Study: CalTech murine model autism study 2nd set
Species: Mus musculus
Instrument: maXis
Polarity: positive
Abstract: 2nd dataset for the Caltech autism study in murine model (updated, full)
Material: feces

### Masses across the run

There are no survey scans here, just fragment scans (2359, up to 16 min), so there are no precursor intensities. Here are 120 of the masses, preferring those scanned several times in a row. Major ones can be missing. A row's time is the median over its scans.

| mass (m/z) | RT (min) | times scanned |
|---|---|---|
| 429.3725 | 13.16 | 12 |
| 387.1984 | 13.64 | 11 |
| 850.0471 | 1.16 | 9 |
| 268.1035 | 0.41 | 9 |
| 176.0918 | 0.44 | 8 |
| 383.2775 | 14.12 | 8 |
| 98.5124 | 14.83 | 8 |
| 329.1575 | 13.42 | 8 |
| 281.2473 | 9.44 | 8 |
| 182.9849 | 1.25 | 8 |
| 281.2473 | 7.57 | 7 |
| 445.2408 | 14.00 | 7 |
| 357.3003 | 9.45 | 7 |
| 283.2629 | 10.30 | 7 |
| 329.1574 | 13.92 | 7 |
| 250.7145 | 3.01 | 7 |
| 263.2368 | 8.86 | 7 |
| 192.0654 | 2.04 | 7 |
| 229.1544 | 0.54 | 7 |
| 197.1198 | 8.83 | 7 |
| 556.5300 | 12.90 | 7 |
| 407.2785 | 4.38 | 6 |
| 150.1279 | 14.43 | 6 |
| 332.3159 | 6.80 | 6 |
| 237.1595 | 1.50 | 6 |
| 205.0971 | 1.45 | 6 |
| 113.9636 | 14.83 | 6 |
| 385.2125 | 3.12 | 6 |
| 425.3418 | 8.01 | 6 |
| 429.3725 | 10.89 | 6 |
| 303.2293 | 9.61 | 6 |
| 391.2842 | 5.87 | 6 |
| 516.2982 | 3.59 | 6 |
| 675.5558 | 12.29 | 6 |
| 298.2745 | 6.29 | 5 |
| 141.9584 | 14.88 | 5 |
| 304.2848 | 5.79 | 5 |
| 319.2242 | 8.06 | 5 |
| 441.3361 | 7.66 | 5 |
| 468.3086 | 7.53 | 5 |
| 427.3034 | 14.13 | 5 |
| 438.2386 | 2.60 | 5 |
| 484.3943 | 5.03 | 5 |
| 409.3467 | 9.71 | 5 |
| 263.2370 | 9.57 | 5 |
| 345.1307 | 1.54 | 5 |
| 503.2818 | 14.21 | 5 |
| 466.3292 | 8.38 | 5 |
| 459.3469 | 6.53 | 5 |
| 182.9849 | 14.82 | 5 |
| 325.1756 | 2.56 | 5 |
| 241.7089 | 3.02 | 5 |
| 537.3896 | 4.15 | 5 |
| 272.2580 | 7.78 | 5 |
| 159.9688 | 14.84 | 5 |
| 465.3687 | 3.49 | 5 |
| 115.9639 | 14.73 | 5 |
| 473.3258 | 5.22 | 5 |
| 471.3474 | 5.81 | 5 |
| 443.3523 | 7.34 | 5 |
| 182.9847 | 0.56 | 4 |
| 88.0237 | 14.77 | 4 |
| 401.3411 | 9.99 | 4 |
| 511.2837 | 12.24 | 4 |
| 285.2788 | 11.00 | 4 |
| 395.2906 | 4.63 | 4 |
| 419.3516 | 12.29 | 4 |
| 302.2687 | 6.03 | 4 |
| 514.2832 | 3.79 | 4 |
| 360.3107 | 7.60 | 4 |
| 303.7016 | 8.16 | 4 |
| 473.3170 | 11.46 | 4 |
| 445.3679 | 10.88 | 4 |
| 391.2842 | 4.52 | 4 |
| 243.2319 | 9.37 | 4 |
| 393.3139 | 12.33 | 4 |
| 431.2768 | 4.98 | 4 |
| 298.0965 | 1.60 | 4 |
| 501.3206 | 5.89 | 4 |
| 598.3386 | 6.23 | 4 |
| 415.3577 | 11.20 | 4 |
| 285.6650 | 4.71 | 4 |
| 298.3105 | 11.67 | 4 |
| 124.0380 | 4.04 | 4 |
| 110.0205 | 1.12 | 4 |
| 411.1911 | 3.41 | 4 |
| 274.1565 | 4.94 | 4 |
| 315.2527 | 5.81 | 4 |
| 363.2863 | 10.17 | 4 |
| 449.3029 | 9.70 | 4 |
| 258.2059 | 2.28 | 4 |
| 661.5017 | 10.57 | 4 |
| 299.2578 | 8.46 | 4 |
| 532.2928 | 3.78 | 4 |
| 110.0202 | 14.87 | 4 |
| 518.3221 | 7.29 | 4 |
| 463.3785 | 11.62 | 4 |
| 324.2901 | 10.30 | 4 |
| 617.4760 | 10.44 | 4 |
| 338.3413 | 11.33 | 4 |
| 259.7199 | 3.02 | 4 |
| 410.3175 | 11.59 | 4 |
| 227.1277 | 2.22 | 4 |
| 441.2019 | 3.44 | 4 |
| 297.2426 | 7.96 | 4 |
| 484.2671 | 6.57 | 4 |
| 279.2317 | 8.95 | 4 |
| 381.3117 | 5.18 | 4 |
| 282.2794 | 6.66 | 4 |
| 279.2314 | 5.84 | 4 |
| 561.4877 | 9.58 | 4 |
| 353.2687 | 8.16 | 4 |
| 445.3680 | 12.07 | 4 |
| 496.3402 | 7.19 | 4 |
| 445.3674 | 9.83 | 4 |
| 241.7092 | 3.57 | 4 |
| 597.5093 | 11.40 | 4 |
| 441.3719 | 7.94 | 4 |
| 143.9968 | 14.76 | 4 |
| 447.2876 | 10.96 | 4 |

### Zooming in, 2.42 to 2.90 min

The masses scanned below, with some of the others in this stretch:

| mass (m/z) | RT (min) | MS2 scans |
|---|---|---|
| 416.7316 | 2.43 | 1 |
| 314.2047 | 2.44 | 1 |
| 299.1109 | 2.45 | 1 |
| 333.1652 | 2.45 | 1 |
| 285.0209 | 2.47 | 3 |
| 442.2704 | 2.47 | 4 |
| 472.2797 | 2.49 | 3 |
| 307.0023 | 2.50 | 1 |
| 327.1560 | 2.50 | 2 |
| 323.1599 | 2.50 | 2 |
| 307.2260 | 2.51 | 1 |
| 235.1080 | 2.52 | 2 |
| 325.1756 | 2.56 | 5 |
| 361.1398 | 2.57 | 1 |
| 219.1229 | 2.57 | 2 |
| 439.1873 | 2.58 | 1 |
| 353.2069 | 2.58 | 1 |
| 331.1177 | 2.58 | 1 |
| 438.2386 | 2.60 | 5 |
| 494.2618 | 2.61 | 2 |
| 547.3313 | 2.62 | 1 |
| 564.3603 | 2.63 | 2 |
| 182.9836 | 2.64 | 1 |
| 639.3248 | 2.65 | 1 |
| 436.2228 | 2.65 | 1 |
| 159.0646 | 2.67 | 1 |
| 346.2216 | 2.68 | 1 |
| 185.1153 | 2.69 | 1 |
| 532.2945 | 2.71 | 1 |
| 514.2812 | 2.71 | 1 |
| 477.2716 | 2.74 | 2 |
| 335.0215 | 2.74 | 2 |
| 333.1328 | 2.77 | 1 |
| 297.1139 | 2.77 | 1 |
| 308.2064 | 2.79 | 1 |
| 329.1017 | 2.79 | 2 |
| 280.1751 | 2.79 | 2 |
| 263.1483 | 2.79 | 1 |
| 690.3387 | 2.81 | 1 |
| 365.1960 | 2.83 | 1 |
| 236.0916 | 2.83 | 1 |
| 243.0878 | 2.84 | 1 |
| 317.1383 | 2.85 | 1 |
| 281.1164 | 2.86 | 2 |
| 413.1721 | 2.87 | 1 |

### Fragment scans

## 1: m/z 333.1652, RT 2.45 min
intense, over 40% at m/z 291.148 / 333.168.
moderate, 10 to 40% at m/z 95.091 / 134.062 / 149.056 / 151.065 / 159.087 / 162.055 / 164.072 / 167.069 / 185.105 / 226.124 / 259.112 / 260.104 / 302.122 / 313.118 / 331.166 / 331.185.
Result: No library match. No confident formula. Losses from the precursor: CH5N to 302.122.

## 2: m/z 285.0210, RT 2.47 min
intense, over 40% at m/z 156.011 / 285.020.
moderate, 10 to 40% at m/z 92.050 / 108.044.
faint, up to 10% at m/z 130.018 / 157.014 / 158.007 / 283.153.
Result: Sulfachloropyridazine, C10H9ClN4O2S, [M+H]+, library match (level 2). SMILES Nc1ccc(S(=O)(=O)Nc2ccc(Cl)nn2)cc1 The isomer Sulfaclozine (Nc1ccc(S(=O)(=O)Nc2cncc(Cl)n2)cc1) fits about as well. Belongs to Benzenoids / Benzene and substituted derivatives.
Fragment ions: 92.050: C6H6N+ (C4H4ClN3O2S lost); 108.044: C6H6NO+ (C4H4ClN3OS lost); 130.018: C4H5ClN3+ (C6H5NO2S lost); 156.011: C6H6NO2S+ (C4H4ClN3 lost); 285.020: C10H10ClN4O2S+ precursor

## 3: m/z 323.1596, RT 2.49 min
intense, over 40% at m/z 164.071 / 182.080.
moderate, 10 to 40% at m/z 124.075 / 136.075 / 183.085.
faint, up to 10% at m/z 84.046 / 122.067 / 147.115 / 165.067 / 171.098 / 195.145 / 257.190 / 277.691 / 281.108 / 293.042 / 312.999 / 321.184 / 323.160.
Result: Ion C16H23N2O5+, likely [M+H]+ of C16H22N2O5; structure open. A better scan would help confirm this.
Fragment ions: 136.075: C8H10NO+ (C8H13NO4 lost); 164.071: C9H10NO2+ (C7H13NO3 lost); 182.080: C9H12NO3+ (C7H11NO2 lost); 323.160: C16H23N2O5+ precursor

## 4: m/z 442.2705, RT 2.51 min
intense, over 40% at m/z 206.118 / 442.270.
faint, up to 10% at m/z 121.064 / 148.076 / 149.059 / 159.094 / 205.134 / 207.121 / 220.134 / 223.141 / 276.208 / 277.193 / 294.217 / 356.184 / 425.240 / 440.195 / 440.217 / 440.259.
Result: Ion C25H36N3O4+, likely [M+H]+ of C25H35N3O4; structure open. Likely class: Phenols.
Candidates for C25H35N3O4 [M+H]+, with the chance of each: 0.11 NCCCCN(CCCNC(=O)CCc1ccc(O)cc1)C(=O)CCc1ccc(O)cc1 (in silico); 0.05 O=C(CCc1ccc(O)cc1)NCCCCNCCCNC(=O)CCc1ccc(O)cc1 (in silico); 0.84 not listed
Fragment ions: 121.064: C8H9O+; 148.076: C9H10NO+; 149.059: C9H9O2+; 205.134: C12H17N2O+; 206.118: C12H16NO2+; 220.134: C13H18NO2+; 276.208: C16H26N3O+ (C9H10O3 lost); 294.217: C16H28N3O2+ (C9H8O2 lost); 442.270: C25H36N3O4+ precursor

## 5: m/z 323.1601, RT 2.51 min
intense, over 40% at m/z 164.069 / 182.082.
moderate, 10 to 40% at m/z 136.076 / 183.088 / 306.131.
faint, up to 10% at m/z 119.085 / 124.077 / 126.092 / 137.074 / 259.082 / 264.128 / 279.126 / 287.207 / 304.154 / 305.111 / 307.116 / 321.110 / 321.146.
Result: Ion C16H23N2O5+, likely [M+H]+ of C16H22N2O5; structure open.
Fragment ions: 119.085: C9H11+; 124.077: C7H10NO+ (C9H13NO4 lost); 126.092: C7H12NO+ (C9H11NO4 lost); 136.076: C8H10NO+ (C8H13NO4 lost); 182.082: C9H12NO3+ (C7H11NO2 lost)

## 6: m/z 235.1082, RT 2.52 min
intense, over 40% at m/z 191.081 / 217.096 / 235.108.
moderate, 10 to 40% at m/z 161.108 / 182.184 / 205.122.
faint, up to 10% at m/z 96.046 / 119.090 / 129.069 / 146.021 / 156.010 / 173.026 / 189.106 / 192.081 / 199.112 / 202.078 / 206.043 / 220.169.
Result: The ion is C12H15N2O3+. A better scan would help confirm this.

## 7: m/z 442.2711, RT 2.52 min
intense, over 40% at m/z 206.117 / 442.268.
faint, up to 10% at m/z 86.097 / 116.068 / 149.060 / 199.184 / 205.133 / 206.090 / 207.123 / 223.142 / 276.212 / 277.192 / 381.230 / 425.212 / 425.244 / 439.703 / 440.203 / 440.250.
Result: Ion C25H36N3O4+, likely [M+H]+ of C25H35N3O4; structure open. Likely class: Phenols. A better scan would help confirm this.
Candidates for C25H35N3O4 [M+H]+, with the chance of each: 0.10 NCCCCN(CCCNC(=O)CCc1ccc(O)cc1)C(=O)CCc1ccc(O)cc1 (in silico); 0.04 O=C(CCc1ccc(O)cc1)NCCCCNCCCNC(=O)CCc1ccc(O)cc1 (in silico); 0.86 not listed
Fragment ions: 86.097: C5H12N+; 149.060: C9H9O2+; 205.133: C12H17N2O+; 206.117: C12H16NO2+; 277.192: C16H25N2O2+ (C9H11NO2 lost); 425.244: C25H33N2O4+ (NH3 lost); 442.268: C25H36N3O4+ precursor

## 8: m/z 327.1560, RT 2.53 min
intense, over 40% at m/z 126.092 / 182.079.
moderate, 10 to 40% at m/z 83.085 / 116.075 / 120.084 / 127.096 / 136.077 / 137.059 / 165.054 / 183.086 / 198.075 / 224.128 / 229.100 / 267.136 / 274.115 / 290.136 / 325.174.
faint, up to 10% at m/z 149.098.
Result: Best ion formula, uncertain: C15H23N2O6+. A better scan would help confirm this.
Fragment ions: 83.085: C6H11+; 126.092: C7H12NO+; 136.077: C8H10NO+ (C7H13NO5 lost); 137.059: C8H9O2+ (C7H14N2O4 lost); 165.054: C9H9O3+ (C6H14N2O3 lost); 224.128: C12H18NO3+ (C3H5NO3 lost); 274.115: C11H18N2O6+•

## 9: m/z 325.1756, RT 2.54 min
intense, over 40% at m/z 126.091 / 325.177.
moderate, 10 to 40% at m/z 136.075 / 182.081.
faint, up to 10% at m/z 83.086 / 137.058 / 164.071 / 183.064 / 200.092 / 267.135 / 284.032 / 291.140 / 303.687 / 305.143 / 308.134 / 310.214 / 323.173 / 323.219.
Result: Best ion formula, uncertain: C16H25N2O5+. This spectrum alone may not be enough to confirm it.
Fragment ions: 83.086: C6H11+; 126.091: C7H12NO+ (C9H13NO4 lost); 182.081: C9H12NO3+ (C7H13NO2 lost); 200.092: C9H14NO4+ (C7H11NO lost); 267.135: C13H19N2O4+ (C3H6O lost); 325.177: C16H25N2O5+ precursor

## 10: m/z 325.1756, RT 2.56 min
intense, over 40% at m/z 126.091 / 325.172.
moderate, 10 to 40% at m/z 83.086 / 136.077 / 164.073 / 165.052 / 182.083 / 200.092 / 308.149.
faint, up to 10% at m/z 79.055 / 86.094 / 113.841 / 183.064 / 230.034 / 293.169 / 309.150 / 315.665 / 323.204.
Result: Best ion formula, uncertain: C16H25N2O5+. This spectrum alone may not be enough to confirm it.
Fragment ions: 79.055: C6H7+; 83.086: C6H11+; 126.091: C7H12NO+ (C9H13NO4 lost); 200.092: C9H14NO4+ (C7H11NO lost); 308.149: C16H22NO5+ (NH3 lost)

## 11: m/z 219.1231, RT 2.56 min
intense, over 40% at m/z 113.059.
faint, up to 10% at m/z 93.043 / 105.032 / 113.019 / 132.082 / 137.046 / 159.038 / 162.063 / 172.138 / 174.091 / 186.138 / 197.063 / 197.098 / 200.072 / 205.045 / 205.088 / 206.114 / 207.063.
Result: Ion C10H19O5+, likely [M+H]+ of C10H18O5; structure open. A better scan would help confirm this.
Fragment ions: 113.059: C6H9O2+ (C4H10O3 lost)

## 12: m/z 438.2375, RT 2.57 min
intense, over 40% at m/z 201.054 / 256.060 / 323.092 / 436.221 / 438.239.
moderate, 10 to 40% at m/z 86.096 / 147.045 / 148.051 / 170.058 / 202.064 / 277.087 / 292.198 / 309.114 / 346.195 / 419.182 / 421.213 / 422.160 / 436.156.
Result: Best ion formula, uncertain: C25H32N3O4+. A better scan would help confirm this.

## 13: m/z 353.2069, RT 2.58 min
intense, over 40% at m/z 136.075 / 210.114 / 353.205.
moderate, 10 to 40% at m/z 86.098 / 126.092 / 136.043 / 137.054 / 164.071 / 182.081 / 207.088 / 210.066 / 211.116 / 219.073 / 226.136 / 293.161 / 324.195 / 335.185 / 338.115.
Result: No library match. No confident formula.

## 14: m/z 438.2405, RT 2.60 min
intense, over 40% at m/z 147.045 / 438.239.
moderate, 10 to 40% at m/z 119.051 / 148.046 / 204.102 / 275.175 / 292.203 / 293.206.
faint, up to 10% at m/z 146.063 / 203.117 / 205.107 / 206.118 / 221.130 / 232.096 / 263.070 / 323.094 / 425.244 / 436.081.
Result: [M+H]+ of C25H31N3O4, probably Dicoumaroyl Spermidine, O=C(C=Cc1ccc(O)cc1)NCCCCNCCCNC(=O)C=Cc1ccc(O)cc1.
Candidates for C25H31N3O4 [M+H]+, with the chance of each: 0.74 Dicoumaroyl Spermidine, O=C(C=Cc1ccc(O)cc1)NCCCCNCCCNC(=O)C=Cc1ccc(O)cc1; 0.07 O=C1CC(c2ccc(O)cc2)NCCCN(C(=O)C=Cc2ccc(O)cc2)CCCCN1; 0.19 not listed
Fragment ions: 147.045: C9H7O2+ coumaroyl acylium; 203.117: C12H15N2O+; 204.102: C12H14NO2+ (piece *CCCNC(=O)C=Cc1ccc(O)cc1); 206.118: C12H16NO2+ (piece *CCCNC(=O)C=Cc1ccc(O)cc1); 232.096: C13H14NO3+; 263.070: C17H11O3+ (C8H21N3O lost); 275.175: C16H23N2O2+ (C9H9NO2 lost); 292.203: C16H26N3O2+ (C9H6O2 lost); 438.239: C25H32N3O4+ precursor

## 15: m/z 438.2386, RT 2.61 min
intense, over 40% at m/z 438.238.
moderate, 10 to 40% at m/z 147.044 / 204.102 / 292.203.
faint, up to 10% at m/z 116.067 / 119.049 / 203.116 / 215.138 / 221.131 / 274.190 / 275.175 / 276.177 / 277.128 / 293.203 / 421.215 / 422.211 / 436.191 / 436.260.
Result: [M+H]+ of C25H31N3O4, probably Dicoumaroyl Spermidine, O=C(C=Cc1ccc(O)cc1)NCCCCNCCCNC(=O)C=Cc1ccc(O)cc1.
Candidates for C25H31N3O4 [M+H]+, with the chance of each: 0.75 Dicoumaroyl Spermidine, O=C(C=Cc1ccc(O)cc1)NCCCCNCCCNC(=O)C=Cc1ccc(O)cc1; 0.07 O=C1CC(c2ccc(O)cc2)NCCCN(C(=O)C=Cc2ccc(O)cc2)CCCCN1; 0.18 not listed
Fragment ions: 119.049: C8H7O+ (piece *C=Cc1ccc(O)cc1); 147.044: C9H7O2+ coumaroyl acylium; 204.102: C12H14NO2+ (piece *CCCNC(=O)C=Cc1ccc(O)cc1); 275.175: C16H23N2O2+ (C9H9NO2 lost); 438.238: C25H32N3O4+ precursor

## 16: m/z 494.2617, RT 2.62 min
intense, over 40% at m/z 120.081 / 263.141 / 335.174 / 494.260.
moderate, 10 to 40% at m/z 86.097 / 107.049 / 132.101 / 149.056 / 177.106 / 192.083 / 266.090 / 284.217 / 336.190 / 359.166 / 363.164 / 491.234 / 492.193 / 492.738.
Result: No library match. No confident formula. Low-mass fragments fit 120.081 C8H10N+, 107.049 C7H7O+. Often a marker: 120.081 (phenylalanine immonium); isomers are possible.

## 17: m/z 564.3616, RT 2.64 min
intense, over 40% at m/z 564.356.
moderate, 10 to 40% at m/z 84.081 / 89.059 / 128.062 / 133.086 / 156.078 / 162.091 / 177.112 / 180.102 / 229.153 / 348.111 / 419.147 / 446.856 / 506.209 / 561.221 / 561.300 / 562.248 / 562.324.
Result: Best ion formula, uncertain: C24H54NO13+. A better scan would help confirm this.

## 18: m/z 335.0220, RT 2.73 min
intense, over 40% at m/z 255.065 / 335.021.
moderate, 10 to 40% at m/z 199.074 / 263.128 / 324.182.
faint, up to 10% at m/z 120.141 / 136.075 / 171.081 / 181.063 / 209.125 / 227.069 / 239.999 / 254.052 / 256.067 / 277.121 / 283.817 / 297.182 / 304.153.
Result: Ion C15H11O7S+, likely [M+H]+ of C15H10O7S; structure open.
Fragment ions: 171.081: C12H11O+ (C3O6S lost); 199.074: C13H11O2+ (C2O5S lost); 227.069: C14H11O3+ (CO4S lost); 255.065: C15H11O4+ (SO3 lost); 335.021: C15H11O7S+ precursor

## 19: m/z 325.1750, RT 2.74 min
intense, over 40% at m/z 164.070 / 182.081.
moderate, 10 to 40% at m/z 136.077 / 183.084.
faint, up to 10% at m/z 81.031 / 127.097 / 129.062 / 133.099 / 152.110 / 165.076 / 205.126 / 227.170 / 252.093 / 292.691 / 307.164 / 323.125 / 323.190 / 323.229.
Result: Best ion formula, uncertain: C16H25N2O5+. This spectrum alone may not be enough to confirm it.
Fragment ions: 164.070: C9H10NO2+ (C7H15NO3 lost); 165.076: C6H13O5+ (C10H12N2 lost); 182.081: C9H12NO3+ (C7H13NO2 lost)

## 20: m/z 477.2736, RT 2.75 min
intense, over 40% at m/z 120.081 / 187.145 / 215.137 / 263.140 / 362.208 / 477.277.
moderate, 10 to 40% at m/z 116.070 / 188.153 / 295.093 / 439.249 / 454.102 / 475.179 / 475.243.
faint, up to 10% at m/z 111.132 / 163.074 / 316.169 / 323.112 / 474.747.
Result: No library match. No confident formula. Low-mass fragments fit 120.081 C8H10N+, 116.070 C5H10NO2+. Often a marker: 120.081 (phenylalanine immonium); isomers are possible.

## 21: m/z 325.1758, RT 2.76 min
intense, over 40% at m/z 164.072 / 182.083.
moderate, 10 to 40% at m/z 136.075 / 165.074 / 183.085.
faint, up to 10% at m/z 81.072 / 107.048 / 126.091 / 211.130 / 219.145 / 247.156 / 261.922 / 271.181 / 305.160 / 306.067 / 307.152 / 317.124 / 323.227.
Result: Best ion formula, uncertain: C16H25N2O5+. This spectrum alone may not be enough to confirm it.

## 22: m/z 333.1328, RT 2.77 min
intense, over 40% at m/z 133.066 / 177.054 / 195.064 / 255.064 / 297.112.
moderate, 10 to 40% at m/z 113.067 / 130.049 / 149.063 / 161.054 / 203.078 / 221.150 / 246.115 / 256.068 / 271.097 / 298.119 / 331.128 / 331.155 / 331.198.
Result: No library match. No confident formula. Losses from the precursor: 2 H2O to 297.112. Low-mass fragments fit 130.049 C5H8NO3+.

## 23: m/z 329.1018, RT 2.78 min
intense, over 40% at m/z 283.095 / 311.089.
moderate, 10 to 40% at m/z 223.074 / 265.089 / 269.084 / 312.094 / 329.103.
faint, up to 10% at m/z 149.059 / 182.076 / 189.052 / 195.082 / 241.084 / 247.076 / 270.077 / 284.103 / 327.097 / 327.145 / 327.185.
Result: Best ion formula, uncertain: C18H17O6+. This ion alone may not settle the call.

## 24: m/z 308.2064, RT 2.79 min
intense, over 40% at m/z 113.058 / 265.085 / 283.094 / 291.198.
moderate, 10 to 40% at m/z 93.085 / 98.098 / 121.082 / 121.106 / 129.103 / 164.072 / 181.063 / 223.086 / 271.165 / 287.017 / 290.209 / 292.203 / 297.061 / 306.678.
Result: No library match. No confident formula. Low-mass fragments fit 129.103 C6H13N2O+.

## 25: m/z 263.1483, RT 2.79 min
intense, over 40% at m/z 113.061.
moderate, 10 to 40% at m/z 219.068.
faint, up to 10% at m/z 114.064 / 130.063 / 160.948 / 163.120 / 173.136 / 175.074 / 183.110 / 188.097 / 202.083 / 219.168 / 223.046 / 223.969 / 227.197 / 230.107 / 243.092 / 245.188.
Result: Best ion formula, uncertain: C12H23O6+. A better scan would help confirm this.

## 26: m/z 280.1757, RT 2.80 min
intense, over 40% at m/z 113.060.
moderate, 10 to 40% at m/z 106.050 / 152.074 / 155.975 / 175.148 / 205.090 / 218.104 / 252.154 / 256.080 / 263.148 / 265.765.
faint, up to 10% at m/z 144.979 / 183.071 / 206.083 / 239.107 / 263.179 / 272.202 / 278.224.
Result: Best ion formula, uncertain: C12H26NO6+.
Fragment ions: 106.050: C3H8NO3+ (C9H18O3 lost); 113.060: C6H9O2+

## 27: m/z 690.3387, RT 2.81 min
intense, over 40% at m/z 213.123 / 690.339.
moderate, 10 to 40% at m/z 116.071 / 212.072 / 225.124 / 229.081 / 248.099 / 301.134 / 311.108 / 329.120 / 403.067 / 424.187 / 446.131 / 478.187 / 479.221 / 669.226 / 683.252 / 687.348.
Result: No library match. No confident formula. Low-mass fragments fit 116.071 C5H10NO2+.

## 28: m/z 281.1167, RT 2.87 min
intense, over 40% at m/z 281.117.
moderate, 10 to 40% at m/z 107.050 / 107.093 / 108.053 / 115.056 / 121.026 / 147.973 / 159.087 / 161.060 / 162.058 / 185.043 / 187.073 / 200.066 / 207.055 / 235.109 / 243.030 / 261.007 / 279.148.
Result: The ion is C18H17O3+. A better scan would help confirm this. Much of the strong signal is not assigned to this ion.

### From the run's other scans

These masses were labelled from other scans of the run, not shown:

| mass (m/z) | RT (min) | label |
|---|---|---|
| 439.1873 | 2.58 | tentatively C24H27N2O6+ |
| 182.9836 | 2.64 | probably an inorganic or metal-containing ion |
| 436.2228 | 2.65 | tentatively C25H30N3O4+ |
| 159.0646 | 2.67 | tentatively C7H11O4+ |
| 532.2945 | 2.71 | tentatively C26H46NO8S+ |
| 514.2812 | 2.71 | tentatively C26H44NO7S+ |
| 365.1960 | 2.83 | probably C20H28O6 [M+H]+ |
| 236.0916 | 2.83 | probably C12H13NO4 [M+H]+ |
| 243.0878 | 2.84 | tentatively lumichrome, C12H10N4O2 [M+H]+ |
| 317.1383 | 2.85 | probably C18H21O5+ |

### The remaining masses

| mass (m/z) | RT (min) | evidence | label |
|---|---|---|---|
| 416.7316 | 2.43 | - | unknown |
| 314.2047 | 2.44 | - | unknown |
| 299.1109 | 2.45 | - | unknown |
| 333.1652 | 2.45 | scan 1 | unknown |
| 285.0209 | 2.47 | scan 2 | putatively Sulfachloropyridazine or an isomer, C10H9ClN4O2S [M+H]+, often an added standard |
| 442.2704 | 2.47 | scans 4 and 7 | probably C25H35N3O4 [M+H]+ |
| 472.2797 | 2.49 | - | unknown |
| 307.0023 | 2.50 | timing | probably [M+Na]+ of the molecule that gives 285.0209 (putatively Sulfachloropyridazine or an isomer), often an added standard |
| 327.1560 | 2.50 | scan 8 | tentatively C15H23N2O6+ |
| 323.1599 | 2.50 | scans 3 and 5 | probably C16H22N2O5 [M+H]+ |
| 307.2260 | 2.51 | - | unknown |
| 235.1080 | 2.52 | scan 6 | probably C12H15N2O3+ |
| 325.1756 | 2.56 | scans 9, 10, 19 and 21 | tentatively C16H25N2O5+ |
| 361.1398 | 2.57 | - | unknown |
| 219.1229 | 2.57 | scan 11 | probably C10H18O5 [M+H]+ |
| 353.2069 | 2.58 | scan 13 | unknown |
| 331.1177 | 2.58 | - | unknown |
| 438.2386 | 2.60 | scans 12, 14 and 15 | likely Dicoumaroyl Spermidine, C25H31N3O4 [M+H]+ |
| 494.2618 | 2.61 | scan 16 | unknown |
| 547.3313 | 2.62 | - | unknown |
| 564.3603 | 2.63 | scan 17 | tentatively C24H54NO13+ |
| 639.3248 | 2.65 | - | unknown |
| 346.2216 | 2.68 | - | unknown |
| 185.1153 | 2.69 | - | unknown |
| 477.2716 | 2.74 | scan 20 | unknown |
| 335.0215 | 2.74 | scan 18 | probably C15H10O7S [M+H]+ |
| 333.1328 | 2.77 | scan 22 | unknown |
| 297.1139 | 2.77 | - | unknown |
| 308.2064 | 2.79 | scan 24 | unknown |
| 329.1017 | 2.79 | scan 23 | tentatively C18H17O6+ |
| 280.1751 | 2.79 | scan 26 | tentatively C12H26NO6+ |
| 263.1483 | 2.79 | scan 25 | tentatively C12H23O6+ |
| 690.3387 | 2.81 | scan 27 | unknown |
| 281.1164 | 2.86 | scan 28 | probably C18H17O3+ (the spectrum may be mixed) |
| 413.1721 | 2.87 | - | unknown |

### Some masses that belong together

- At 2.47 min, 2 masses probably come from one molecule, putatively Sulfachloropyridazine or an isomer (C10H9ClN4O2S), often an added standard: 285.0209 [M+H]+ and 307.0023 [M+Na]+.